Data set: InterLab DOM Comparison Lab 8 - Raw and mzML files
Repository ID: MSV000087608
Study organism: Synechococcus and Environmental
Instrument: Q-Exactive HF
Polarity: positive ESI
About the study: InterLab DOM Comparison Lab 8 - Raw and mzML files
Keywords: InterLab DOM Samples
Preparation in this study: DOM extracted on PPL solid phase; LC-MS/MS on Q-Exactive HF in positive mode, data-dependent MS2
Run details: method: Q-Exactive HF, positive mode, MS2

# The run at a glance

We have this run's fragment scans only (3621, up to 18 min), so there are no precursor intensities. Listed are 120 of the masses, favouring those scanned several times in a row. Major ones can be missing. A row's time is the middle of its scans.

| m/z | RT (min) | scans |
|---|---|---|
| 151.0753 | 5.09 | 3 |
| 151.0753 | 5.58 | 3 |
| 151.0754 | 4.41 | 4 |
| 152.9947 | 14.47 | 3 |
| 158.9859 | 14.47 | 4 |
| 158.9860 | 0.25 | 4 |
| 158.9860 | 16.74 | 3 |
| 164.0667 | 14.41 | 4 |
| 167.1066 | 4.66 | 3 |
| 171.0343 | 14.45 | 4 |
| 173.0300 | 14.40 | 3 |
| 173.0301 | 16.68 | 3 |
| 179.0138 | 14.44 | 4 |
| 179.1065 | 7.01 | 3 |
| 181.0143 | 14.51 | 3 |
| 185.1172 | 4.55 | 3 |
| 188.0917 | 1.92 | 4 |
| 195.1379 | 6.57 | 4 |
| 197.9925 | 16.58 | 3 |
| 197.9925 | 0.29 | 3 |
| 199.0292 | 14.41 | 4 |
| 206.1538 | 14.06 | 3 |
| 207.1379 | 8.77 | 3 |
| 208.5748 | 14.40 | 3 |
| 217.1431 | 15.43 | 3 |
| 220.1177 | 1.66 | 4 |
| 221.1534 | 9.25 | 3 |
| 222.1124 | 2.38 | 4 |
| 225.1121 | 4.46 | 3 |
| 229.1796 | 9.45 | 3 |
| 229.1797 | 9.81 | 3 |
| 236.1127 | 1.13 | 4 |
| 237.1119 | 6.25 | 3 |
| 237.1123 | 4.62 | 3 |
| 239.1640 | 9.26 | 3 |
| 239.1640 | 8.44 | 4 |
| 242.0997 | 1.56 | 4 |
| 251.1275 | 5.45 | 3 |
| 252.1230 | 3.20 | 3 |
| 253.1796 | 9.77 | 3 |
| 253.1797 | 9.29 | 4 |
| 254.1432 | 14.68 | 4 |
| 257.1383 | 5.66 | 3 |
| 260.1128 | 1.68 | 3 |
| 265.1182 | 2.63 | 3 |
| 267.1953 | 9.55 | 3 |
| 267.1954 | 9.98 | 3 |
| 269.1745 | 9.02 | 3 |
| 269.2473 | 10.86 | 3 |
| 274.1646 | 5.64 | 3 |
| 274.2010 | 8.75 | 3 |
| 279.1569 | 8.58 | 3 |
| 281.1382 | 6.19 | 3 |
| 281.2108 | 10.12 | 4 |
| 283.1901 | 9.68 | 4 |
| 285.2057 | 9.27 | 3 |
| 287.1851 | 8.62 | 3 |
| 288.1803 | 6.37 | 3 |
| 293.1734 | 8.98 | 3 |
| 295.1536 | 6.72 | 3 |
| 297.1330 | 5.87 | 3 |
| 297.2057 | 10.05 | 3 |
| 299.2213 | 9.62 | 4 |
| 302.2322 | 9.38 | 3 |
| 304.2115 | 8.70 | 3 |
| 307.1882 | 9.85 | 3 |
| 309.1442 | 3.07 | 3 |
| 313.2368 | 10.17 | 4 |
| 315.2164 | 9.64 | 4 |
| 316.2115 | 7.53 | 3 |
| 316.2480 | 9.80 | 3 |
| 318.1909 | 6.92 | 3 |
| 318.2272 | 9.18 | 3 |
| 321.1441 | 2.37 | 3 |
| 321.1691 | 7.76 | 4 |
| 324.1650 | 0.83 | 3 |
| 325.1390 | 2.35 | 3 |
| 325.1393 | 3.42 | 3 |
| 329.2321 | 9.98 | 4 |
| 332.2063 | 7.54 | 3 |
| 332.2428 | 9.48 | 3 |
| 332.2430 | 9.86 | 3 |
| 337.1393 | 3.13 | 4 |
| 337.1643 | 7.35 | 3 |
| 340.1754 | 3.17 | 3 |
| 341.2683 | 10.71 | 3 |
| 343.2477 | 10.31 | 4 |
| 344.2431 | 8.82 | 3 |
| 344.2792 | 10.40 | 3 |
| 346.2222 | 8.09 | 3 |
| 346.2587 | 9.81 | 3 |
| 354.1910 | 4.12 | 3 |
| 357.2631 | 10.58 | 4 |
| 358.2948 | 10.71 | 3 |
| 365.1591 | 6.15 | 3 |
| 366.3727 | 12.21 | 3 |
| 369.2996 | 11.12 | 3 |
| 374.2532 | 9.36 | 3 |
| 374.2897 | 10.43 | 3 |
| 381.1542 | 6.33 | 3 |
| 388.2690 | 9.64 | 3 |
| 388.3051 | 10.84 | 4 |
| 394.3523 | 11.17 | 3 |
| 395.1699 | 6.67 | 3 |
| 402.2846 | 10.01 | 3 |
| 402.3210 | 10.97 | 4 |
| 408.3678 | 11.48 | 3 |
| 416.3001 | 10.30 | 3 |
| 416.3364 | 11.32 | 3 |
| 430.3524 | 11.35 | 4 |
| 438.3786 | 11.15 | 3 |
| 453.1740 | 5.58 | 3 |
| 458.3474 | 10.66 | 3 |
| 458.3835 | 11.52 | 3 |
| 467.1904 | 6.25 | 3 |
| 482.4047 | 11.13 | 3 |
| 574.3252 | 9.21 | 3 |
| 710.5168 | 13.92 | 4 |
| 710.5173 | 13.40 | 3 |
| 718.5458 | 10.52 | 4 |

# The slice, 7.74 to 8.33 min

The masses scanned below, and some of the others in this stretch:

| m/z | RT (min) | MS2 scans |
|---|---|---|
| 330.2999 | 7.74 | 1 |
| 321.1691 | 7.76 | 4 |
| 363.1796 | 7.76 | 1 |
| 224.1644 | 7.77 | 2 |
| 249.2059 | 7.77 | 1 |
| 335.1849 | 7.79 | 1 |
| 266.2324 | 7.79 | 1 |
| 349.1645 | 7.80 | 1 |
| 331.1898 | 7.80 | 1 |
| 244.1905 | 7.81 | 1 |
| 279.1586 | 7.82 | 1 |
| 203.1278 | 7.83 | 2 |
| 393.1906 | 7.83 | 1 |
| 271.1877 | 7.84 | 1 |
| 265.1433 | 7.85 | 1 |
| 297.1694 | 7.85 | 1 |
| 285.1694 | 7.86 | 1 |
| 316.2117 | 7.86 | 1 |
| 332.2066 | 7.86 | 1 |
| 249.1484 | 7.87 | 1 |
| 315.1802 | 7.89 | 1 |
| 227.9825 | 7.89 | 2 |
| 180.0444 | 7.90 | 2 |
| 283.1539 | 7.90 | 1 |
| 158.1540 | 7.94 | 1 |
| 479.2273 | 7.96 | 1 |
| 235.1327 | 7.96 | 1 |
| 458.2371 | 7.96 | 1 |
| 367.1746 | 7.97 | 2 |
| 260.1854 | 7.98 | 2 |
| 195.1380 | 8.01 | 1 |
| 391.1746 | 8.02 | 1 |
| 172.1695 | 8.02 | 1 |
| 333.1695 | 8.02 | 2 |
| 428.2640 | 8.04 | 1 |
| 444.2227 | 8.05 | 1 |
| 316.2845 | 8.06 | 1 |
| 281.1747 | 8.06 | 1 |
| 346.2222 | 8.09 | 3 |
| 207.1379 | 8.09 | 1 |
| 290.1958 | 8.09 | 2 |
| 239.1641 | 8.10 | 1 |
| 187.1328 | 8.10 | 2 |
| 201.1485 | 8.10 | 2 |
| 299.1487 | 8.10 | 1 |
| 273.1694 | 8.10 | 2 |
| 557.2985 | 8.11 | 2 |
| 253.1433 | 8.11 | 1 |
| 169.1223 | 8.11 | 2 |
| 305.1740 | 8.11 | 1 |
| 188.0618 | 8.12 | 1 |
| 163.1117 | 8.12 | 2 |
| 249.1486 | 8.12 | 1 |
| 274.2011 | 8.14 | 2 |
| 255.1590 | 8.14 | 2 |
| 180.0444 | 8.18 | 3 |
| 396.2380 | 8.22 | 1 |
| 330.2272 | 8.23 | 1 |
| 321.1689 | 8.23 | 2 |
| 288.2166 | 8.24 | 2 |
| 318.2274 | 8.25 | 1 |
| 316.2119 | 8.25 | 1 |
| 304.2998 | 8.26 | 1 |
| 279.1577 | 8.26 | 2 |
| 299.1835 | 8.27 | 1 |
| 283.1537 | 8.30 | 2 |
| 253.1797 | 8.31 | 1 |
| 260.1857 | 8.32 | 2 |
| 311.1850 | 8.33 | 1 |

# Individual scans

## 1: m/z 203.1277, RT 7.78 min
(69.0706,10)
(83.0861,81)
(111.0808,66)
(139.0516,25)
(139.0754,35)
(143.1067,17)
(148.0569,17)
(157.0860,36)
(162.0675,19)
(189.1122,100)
Likely formula C10H18O4 ([M+H]+, ion C10H19O4+). Class: Fatty Acyls.
Peak formulas, by exact mass: 189.1122 C9H17O4+ (CH2 lost); 157.0860 C8H13O3+ (C2H6O lost); 143.1067 C8H15O2+ (C2H4O2 lost); 139.0754 C8H11O2+; 111.0808 C7H11O+ (C3H8O3 lost); 83.0861 C6H11+; 69.0706 C5H9+
Candidates for C10H18O4 [M+H]+, with the chance of each: 8-ethoxy-8-oxooctanoic acid, CCOC(=O)CCCCCCC(=O)O (18%); Dimethyl suberate, COC(=O)CCCCCCC(=O)OC (13%); Sebacic acid, O=C(O)CCCCCCCCC(=O)O (9%); COC(=O)CCCCCCCC(=O)O (8%); not listed (52%)

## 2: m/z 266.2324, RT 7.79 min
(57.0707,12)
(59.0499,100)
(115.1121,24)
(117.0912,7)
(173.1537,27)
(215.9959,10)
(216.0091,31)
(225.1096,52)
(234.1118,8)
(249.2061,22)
Tentatively 3-[3-(3-butoxypropoxy)propoxy]propan-1-ol, CCCCOCCCOCCCOCCCO or a related isomer (C13H28O4, [M+NH4]+). Class: Organooxygen compounds.
Peak formulas, by exact mass: 249.2061 C13H29O4+ (NH3 lost); 173.1537 C10H21O2+; 117.0912 C6H13O2+; 115.1121 C7H15O+; 59.0499 C3H7O+; 57.0707 C4H9+
Candidates for C13H28O4 [M+NH4]+, with the chance of each: 3-[3-(3-butoxypropoxy)propoxy]propan-1-ol, CCCCOCCCOCCCOCCCO (18%); Tri(propylene glycol) butyl ether, CCCCOCC(C)OCC(C)OCC(C)O (6%); not listed (76%)

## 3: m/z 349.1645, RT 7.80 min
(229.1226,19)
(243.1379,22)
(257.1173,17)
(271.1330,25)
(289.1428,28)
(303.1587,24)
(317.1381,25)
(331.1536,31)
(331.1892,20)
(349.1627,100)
Neutral losses: CH4O to 317.1381.

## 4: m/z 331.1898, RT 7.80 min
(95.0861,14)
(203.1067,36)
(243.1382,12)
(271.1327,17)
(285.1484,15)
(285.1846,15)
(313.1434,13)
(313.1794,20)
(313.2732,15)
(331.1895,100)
Composition C20H27O4+; not identified further.
Peak formulas, by exact mass: 331.1895 C20H27O4+ precursor; 285.1846 C19H25O2+ (CH2O2 lost); 285.1484 C18H21O3+ (C2H6O lost); 271.1327 C17H19O3+ (C3H8O lost); 243.1382 C16H19O2+ (C4H8O2 lost); 203.1067 C13H15O2+; 95.0861 C7H11+

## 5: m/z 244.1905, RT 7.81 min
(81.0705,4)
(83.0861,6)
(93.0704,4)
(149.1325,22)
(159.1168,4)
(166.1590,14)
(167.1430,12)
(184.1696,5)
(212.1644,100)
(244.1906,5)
Likely formula C13H25NO3 ([M+H]+, ion C13H26NO3+).
Peak formulas, by exact mass: 244.1906 C13H26NO3+ precursor; 212.1644 C12H22NO2+ (CH4O lost); 184.1696 C11H22NO+ (C2H4O2 lost); 167.1430 C11H19O+ (C2H7NO2 lost); 166.1590 C11H20N+ (C2H6O3 lost); 149.1325 C11H17+; 83.0861 C6H11+; 81.0705 C6H9+

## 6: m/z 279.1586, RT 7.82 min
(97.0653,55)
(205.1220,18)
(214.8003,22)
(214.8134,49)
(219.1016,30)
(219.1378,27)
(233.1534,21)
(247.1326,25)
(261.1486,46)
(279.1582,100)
Likely formula C16H22O4 ([M+H]+, ion C16H23O4+).
Peak formulas, by exact mass: 279.1582 C16H23O4+ precursor; 261.1486 C16H21O3+ (H2O lost); 247.1326 C15H19O3+ (CH4O lost); 233.1534 C15H21O2+ (CH2O2 lost); 219.1378 C14H19O2+ (C2H4O2 lost); 219.1016 C13H15O3+ (C3H8O lost); 205.1220 C13H17O2+ (C3H6O2 lost); 97.0653 C6H9O+
Candidates for C16H22O4 [M+H]+, with the chance of each: COC12CC34OC3CCC(C)C4(C)CC1=C(C)C(=O)O2 (6%); COC12CC(C)=CCCC(C)C(=O)CC1=C(C)C(=O)O2 (5%); not listed (89%)

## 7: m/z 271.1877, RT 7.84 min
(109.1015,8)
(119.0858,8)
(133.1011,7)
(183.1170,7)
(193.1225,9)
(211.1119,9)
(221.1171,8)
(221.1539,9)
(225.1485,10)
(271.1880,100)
Comes out with scan 2, and together they fit one molecule, C13H28O4, as [M+NH4]+ there and [M+Na]+ here. The ion is then C13H28NaO4+.

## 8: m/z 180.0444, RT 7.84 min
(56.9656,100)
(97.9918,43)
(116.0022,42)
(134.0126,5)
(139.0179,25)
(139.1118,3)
Reads as calcium adduct ion (CaC6H10N3O+).

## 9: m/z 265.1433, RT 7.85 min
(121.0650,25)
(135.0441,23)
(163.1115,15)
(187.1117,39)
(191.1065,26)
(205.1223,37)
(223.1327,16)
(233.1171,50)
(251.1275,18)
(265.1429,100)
Composition C15H21O4+; not identified further. This scan alone may not settle the call.
Peak formulas, by exact mass: 265.1429 C15H21O4+ precursor; 251.1275 C14H19O4+ (CH2 lost); 233.1171 C14H17O3+ (CH4O lost); 223.1327 C13H19O3+ (C2H2O lost); 205.1223 C13H17O2+ (C2H4O2 lost); 191.1065 C12H15O2+ (C3H6O2 lost); 187.1117 C13H15O+ (C2H6O3 lost); 163.1115 C11H15O+; 135.0441 C8H7O2+; 121.0650 C8H9O+

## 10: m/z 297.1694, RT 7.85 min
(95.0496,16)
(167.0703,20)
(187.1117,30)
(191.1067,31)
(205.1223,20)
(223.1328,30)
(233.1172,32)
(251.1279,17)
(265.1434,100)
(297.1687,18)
Likely formula C16H24O5 ([M+H]+, ion C16H25O5+).
Peak formulas, by exact mass: 297.1687 C16H25O5+ precursor; 265.1434 C15H21O4+ (CH4O lost); 251.1279 C14H19O4+ (C2H6O lost); 233.1172 C14H17O3+; 223.1328 C13H19O3+ (C3H6O2 lost); 205.1223 C13H17O2+ (C3H8O3 lost); 191.1067 C12H15O2+; 187.1117 C13H15O+; 167.0703 C9H11O3+; 95.0496 C6H7O+

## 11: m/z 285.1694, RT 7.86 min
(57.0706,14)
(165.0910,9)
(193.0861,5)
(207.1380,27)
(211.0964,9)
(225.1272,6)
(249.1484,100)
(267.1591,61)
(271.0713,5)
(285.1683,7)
Likely formula C15H24O5 ([M+H]+, ion C15H25O5+).
Peak formulas, by exact mass: 285.1683 C15H25O5+ precursor; 267.1591 C15H23O4+ (H2O lost); 249.1484 C15H21O3+ (2 H2O lost); 211.0964 C11H15O4+ (C4H10O lost); 207.1380 C13H19O2+ (C2H6O3 lost); 165.0910 C10H13O2+; 57.0706 C4H9+
Candidates for C15H24O5 [M+H]+, with the chance of each: Dihydroartemisinin, CC1CCC2C(C)C(O)OC3OC4(C)CCC1C32OO4 (14%); CC(C)(C)C1(O)CC2OCCC23COC2OCC(O)C231 (3%); not listed (83%)

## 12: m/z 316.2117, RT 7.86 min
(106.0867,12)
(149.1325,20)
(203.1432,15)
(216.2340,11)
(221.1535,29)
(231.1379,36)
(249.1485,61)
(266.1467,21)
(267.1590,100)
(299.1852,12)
Composition C16H30NO5+; not identified further.
Peak formulas, by exact mass: 299.1852 C16H27O5+ (NH3 lost); 267.1590 C15H23O4+; 249.1485 C15H21O3+; 231.1379 C15H19O2+; 221.1535 C14H21O2+; 203.1432 C14H19O+; 149.1325 C11H17+

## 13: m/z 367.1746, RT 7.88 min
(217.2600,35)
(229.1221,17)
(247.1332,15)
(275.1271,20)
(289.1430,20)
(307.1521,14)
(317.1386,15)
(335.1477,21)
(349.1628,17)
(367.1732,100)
No confident match or formula.

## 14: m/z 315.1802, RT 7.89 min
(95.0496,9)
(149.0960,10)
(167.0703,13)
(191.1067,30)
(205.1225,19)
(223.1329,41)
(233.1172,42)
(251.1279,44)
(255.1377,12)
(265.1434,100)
Likely formula C16H26O6 ([M+H]+, ion C16H27O6+).
Peak formulas, by exact mass: 265.1434 C15H21O4+; 251.1279 C14H19O4+; 233.1172 C14H17O3+; 223.1329 C13H19O3+ (C3H8O3 lost); 205.1225 C13H17O2+; 167.0703 C9H11O3+; 149.0960 C10H13O+; 95.0496 C6H7O+

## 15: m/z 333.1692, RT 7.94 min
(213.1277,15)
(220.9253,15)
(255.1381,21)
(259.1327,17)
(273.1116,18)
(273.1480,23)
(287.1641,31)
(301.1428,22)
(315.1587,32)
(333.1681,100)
Neutral losses: H2O to 315.1587, CH4O to 301.1428, CH2O2 to 287.1641, C2H4O2 to 273.1480.

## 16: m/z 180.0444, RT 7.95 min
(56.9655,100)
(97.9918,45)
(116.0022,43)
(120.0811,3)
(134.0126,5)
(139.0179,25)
Reads as calcium adduct ion (CaC6H10N3O+).

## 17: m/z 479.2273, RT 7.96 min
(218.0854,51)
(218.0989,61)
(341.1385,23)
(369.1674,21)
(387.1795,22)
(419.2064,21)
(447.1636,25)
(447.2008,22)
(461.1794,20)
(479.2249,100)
Neutral losses: C2H4O2 to 419.2064.

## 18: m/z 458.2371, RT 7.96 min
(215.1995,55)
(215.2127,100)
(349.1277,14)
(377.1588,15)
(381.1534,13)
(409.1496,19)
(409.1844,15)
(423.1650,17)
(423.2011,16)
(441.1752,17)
Neutral losses: H2O + NH3 to 423.2011.

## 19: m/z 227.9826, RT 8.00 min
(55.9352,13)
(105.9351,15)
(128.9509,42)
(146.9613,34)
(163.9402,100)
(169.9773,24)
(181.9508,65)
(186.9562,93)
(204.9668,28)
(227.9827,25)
Reads as inorganic or metal-containing ion.

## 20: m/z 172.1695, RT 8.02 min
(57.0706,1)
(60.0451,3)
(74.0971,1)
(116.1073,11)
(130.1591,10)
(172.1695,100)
Likely N,N-Dibutylacetamide, CCCCN(CCCC)C(C)=O (C10H21NO, [M+H]+).
Peak formulas, by exact mass: 172.1695 C10H22NO+ precursor; 130.1591 C8H20N+ (C2H2O lost); 116.1073 C6H14NO+ (*N(CCCC)C(C)=O); 74.0971 C4H12N+ (C6H10O lost); 60.0451 C2H6NO+; 57.0706 C4H9+ (*CCCC)
Candidates for C10H21NO [M+H]+, with the chance of each: N,N-Dibutylacetamide, CCCCN(CCCC)C(C)=O (71%); not listed (29%)

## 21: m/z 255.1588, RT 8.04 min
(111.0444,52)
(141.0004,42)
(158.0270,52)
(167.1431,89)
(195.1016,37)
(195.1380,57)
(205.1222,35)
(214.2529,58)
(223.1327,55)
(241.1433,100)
Likely formula C14H22O4 ([M+H]+, ion C14H23O4+).
Peak formulas, by exact mass: 241.1433 C13H21O4+ (CH2 lost); 223.1327 C13H19O3+ (CH4O lost); 205.1222 C13H17O2+; 195.1380 C12H19O2+ (C2H4O2 lost); 195.1016 C11H15O3+ (C3H8O lost); 167.1431 C11H19O+ (C3H4O3 lost); 111.0444 C6H7O2+

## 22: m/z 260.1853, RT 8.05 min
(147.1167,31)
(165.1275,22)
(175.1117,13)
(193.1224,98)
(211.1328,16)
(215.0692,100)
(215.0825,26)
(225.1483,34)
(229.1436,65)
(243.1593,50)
Likely formula C13H22O4 ([M+NH4]+, ion C13H26NO4+).
Peak formulas, by exact mass: 243.1593 C13H23O4+ (NH3 lost); 229.1436 C12H21O4+ (CH5N lost); 225.1483 C13H21O3+ (H2O + NH3 lost); 211.1328 C12H19O3+; 193.1224 C12H17O2+; 175.1117 C12H15O+; 165.1275 C11H17O+; 147.1167 C11H15+

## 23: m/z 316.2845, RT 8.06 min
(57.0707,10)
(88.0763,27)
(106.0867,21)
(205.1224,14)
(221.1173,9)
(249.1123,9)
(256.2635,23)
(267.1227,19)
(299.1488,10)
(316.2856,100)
Composition C18H38NO3+; not identified further.

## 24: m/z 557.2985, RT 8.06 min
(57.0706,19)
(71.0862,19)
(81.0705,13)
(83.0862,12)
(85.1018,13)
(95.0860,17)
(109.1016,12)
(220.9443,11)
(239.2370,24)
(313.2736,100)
Probably SQMG 16:0, C25H48O11S, as [M+H]+.
Peak formulas, by exact mass: 313.2736 C19H37O3+; 239.2370 C16H31O+; 109.1016 C8H13+; 95.0860 C7H11+; 85.1018 C6H13+; 83.0862 C6H11+; 81.0705 C6H9+; 71.0862 C5H11+; 57.0706 C4H9+

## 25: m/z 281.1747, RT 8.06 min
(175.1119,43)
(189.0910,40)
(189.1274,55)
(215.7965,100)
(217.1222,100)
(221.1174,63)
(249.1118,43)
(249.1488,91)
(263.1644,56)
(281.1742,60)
Likely formula C16H24O4 ([M+H]+, ion C16H25O4+).
Peak formulas, by exact mass: 281.1742 C16H25O4+ precursor; 263.1644 C16H23O3+ (H2O lost); 249.1488 C15H21O3+ (CH4O lost); 221.1174 C13H17O3+ (C3H8O lost); 217.1222 C14H17O2+; 189.1274 C13H17O+ (C3H8O3 lost); 175.1119 C12H15O+

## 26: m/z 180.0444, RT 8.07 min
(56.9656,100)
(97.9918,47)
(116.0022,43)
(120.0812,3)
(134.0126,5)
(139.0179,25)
Reads as calcium adduct ion (CaC6H10N3O+).

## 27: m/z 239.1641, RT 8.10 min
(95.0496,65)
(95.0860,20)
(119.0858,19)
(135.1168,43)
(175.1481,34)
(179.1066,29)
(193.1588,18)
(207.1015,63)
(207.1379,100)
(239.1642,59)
Likely formula C14H22O3 ([M+H]+, ion C14H23O3+).
Peak formulas, by exact mass: 239.1642 C14H23O3+ precursor; 207.1379 C13H19O2+ (CH4O lost); 193.1588 C13H21O+ (CH2O2 lost); 179.1066 C11H15O2+ (C3H8O lost); 175.1481 C13H19+ (CH2O2 + H2O lost); 135.1168 C10H15+; 119.0858 C9H11+; 95.0860 C7H11+; 95.0496 C6H7O+

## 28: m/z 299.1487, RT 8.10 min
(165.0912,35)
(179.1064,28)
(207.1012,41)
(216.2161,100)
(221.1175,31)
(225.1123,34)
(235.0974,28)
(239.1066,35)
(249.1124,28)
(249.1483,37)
Likely formula C15H22O6 ([M+H]+, ion C15H23O6+). This scan alone may not settle the call.
Peak formulas, by exact mass: 249.1124 C14H17O4+; 235.0974 C13H15O4+; 225.1123 C12H17O4+ (C3H6O2 lost); 221.1175 C13H17O3+ (C2H6O3 lost); 207.1012 C12H15O3+ (C3H8O3 lost); 179.1064 C11H15O2+; 165.0912 C10H13O2+

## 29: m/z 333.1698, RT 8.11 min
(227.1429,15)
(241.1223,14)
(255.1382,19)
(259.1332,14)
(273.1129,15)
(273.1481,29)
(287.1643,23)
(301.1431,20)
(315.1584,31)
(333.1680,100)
Neutral losses: CH2O2 to 287.1643.

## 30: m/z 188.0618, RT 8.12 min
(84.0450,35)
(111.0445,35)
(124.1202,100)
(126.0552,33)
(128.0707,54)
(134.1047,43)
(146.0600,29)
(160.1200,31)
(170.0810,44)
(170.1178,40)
Fragments with one fitting formula: 128.0707 C6H10NO2+, 126.0552 C6H8NO2+, 111.0445 C6H7O2+.

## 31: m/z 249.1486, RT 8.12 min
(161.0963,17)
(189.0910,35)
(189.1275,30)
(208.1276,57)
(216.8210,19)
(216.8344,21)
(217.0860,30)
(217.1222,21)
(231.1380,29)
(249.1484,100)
Composition C15H21O3+; not identified further.
Peak formulas, by exact mass: 249.1484 C15H21O3+ precursor; 231.1380 C15H19O2+ (H2O lost); 217.1222 C14H17O2+ (CH4O lost); 189.1275 C13H17O+ (C2H4O2 lost); 189.0910 C12H13O2+ (C3H8O lost); 161.0963 C11H13O+ (C4H8O2 lost)

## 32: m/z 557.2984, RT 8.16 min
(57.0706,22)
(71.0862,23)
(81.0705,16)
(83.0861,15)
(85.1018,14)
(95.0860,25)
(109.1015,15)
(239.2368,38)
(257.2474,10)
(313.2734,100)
Probably SQMG 16:0, C25H48O11S, as [M+H]+.
Peak formulas, by exact mass: 313.2734 C19H37O3+; 257.2474 C16H33O2+; 239.2368 C16H31O+; 109.1015 C8H13+; 95.0860 C7H11+; 85.1018 C6H13+; 83.0861 C6H11+; 81.0705 C6H9+; 71.0862 C5H11+; 57.0706 C4H9+

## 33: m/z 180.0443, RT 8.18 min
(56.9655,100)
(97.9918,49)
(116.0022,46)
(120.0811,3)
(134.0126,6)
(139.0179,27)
Reads as calcium adduct ion (CaC6H10N3O+).

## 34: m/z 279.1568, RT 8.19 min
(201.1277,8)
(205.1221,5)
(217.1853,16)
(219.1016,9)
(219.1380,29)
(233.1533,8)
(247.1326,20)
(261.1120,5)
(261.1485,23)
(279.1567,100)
Composition C14H24NaO4+; not identified further. This ion alone may not settle the call.

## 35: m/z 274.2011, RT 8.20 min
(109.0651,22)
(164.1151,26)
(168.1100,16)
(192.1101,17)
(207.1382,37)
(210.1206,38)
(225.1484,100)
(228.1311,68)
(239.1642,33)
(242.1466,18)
Likely formula C14H24O4 ([M+NH4]+, ion C14H28NO4+). This scan alone may not settle the call.
Peak formulas, by exact mass: 239.1642 C14H23O3+ (H2O + NH3 lost); 225.1484 C13H21O3+; 207.1382 C13H19O2+; 109.0651 C7H9O+

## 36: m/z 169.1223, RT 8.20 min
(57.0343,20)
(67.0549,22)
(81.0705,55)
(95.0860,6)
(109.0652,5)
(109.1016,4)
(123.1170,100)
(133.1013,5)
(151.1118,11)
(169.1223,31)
Likely formula C10H16O2 ([M+H]+, ion C10H17O2+).
Peak formulas, by exact mass: 169.1223 C10H17O2+ precursor; 151.1118 C10H15O+ (H2O lost); 133.1013 C10H13+ (2 H2O lost); 123.1170 C9H15+ (CH2O2 lost); 109.1016 C8H13+ (C2H4O2 lost); 109.0652 C7H9O+ (C3H8O lost); 95.0860 C7H11+ (C3H6O2 lost); 81.0705 C6H9+ (C4H8O2 lost); 67.0549 C5H7+; 57.0343 C3H5O+
Candidates for C10H16O2 [M+H]+, with the chance of each: Chrysanthemic acid, CC(C)=CC1C(C(=O)O)C1(C)C (10%); CC1COC(=O)C2C(C)CCC12 (7%); not listed (83%)

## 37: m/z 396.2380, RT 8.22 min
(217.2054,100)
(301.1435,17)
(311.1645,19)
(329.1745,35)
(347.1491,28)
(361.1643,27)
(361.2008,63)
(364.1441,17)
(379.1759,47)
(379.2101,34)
Likely formula C21H30O6 ([M+NH4]+, ion C21H34NO6+).

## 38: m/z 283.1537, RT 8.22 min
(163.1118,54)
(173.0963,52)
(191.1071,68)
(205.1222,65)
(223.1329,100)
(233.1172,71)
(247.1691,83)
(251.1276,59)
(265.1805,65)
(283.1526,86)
Likely formula C15H22O5 ([M+H]+, ion C15H23O5+).
Peak formulas, by exact mass: 283.1526 C15H23O5+ precursor; 251.1276 C14H19O4+ (CH4O lost); 233.1172 C14H17O3+; 223.1329 C13H19O3+ (C2H4O2 lost); 205.1222 C13H17O2+ (C2H6O3 lost); 191.1071 C12H15O2+ (C3H8O3 lost); 173.0963 C12H13O+; 163.1118 C11H15O+

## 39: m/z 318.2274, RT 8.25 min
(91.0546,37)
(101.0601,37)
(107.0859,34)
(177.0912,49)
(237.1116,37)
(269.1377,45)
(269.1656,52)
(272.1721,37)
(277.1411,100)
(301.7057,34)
Fragments with one fitting formula: 107.0859 C8H11+, 101.0601 C5H9O2+, 91.0546 C7H7+.

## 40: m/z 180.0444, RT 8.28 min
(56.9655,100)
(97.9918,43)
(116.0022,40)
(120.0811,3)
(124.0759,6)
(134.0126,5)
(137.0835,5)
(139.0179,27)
Reads as calcium adduct ion (CaC6H10N3O+).

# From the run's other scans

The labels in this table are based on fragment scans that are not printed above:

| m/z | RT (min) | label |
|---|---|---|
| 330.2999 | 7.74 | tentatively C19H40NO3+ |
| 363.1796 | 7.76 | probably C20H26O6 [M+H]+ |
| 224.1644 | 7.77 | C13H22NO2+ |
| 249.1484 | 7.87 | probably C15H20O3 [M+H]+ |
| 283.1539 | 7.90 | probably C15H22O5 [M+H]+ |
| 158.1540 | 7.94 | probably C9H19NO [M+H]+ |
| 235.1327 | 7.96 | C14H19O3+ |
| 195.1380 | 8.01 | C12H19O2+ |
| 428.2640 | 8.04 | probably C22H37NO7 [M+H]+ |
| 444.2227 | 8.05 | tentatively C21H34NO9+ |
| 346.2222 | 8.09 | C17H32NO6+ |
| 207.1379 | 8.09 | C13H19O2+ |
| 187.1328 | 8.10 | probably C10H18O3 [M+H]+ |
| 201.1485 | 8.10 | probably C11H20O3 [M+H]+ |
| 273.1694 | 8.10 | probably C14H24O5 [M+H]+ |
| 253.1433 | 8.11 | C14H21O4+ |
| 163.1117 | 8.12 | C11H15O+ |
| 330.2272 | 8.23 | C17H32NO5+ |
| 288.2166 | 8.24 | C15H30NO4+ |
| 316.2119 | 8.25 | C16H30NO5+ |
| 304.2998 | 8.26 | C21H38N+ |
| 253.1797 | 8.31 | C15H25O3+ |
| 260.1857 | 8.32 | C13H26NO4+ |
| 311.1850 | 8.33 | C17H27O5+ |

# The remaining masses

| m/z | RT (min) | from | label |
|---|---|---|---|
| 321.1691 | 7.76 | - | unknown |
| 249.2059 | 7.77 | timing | probably [M+H]+ of the molecule that gives 266.2324 (tentatively 3-[3-(3-butoxypropoxy)propoxy]propan-1-ol or an isomer), usually a lab contaminant |
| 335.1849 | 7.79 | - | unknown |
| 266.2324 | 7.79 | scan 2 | tentatively 3-[3-(3-butoxypropoxy)propoxy]propan-1-ol or an isomer, C13H28O4 [M+NH4]+, usually a lab contaminant |
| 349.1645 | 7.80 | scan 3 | unknown |
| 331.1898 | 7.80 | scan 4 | C20H27O4+ |
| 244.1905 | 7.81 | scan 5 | probably C13H25NO3 [M+H]+ |
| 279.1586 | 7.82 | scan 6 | probably C16H22O4 [M+H]+ |
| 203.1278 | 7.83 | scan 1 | probably C10H18O4 [M+H]+ |
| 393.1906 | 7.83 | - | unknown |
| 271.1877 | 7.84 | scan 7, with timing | probably [M+Na]+ of the molecule that gives 266.2324 (tentatively 3-[3-(3-butoxypropoxy)propoxy]propan-1-ol or an isomer), usually a lab contaminant |
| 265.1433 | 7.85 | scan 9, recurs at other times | probably C15H21O4+ (perhaps background, or a peak's tail) |
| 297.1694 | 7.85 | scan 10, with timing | probably [M+H-H2O]+ of the molecule that gives 315.1802 (C16H26O6) |
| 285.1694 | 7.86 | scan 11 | probably C15H24O5 [M+H]+ |
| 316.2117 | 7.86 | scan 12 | C16H30NO5+ |
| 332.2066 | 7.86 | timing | probably [M+NH4]+ of the molecule that gives 315.1802 (C16H26O6) |
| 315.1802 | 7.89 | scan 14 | probably C16H26O6 [M+H]+ |
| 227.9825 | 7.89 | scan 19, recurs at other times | probably an inorganic or metal-containing ion (perhaps background, or a peak's tail) |
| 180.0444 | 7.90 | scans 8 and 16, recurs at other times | probably a calcium adduct ion (perhaps background, or a peak's tail) |
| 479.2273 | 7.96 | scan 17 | unknown |
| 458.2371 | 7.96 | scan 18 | unknown |
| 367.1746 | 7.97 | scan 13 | unknown |
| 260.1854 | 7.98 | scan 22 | probably C13H22O4 [M+NH4]+ |
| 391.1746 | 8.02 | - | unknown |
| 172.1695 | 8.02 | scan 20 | likely N,N-Dibutylacetamide, C10H21NO [M+H]+, usually a lab contaminant |
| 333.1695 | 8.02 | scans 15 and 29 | unknown |
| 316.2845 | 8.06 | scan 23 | probably C18H38NO3+ |
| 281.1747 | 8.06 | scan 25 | probably C16H24O4 [M+H]+ |
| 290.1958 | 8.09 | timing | probably [M+NH4]+ of the molecule that gives 273.1694 (C14H24O5) |
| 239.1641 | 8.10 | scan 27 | probably C14H22O3 [M+H]+ |
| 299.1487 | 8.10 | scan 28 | probably C15H22O6 [M+H]+ |
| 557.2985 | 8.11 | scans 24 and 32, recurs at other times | likely SQMG 16:0, C25H48O11S [M+H]+ (perhaps background, or a peak's tail) |
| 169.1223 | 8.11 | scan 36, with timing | probably [M+H-H2O]+ of the molecule that gives 187.1328 (C10H18O3) |
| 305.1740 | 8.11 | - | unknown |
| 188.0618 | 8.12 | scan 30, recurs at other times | unknown (perhaps background, or a peak's tail) |
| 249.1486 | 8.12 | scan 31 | C15H21O3+ |
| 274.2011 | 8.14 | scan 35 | probably C14H24O4 [M+NH4]+ |
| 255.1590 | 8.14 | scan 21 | probably C14H22O4 [M+H]+ |
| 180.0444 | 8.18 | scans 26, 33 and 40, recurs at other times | probably a calcium adduct ion (perhaps background, or a peak's tail) |
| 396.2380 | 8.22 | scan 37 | probably C21H30O6 [M+NH4]+ |
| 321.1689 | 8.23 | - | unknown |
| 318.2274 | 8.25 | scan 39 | unknown |
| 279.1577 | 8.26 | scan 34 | probably C14H24NaO4+ |
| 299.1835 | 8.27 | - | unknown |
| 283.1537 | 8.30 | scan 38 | probably C15H22O5 [M+H]+ |

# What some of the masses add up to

- At 7.79 min, 3 masses probably come from one molecule, tentatively 3-[3-(3-butoxypropoxy)propoxy]propan-1-ol or an isomer (C13H28O4), usually a lab contaminant: 266.2324 [M+NH4]+, 249.2059 [M+H]+ and 271.1877 [M+Na]+.
- At 7.89 min, 3 masses probably come from one molecule, C16H26O6: 315.1802 [M+H]+, 332.2066 [M+NH4]+ and 297.1694 [M+H-H2O]+.
- At 8.10 min, 2 masses probably come from one molecule, C10H18O3: 187.1328 [M+H]+ and 169.1223 [M+H-H2O]+.
- At 8.10 min, 2 masses probably come from one molecule, C14H24O5: 273.1694 [M+H]+ and 290.1958 [M+NH4]+.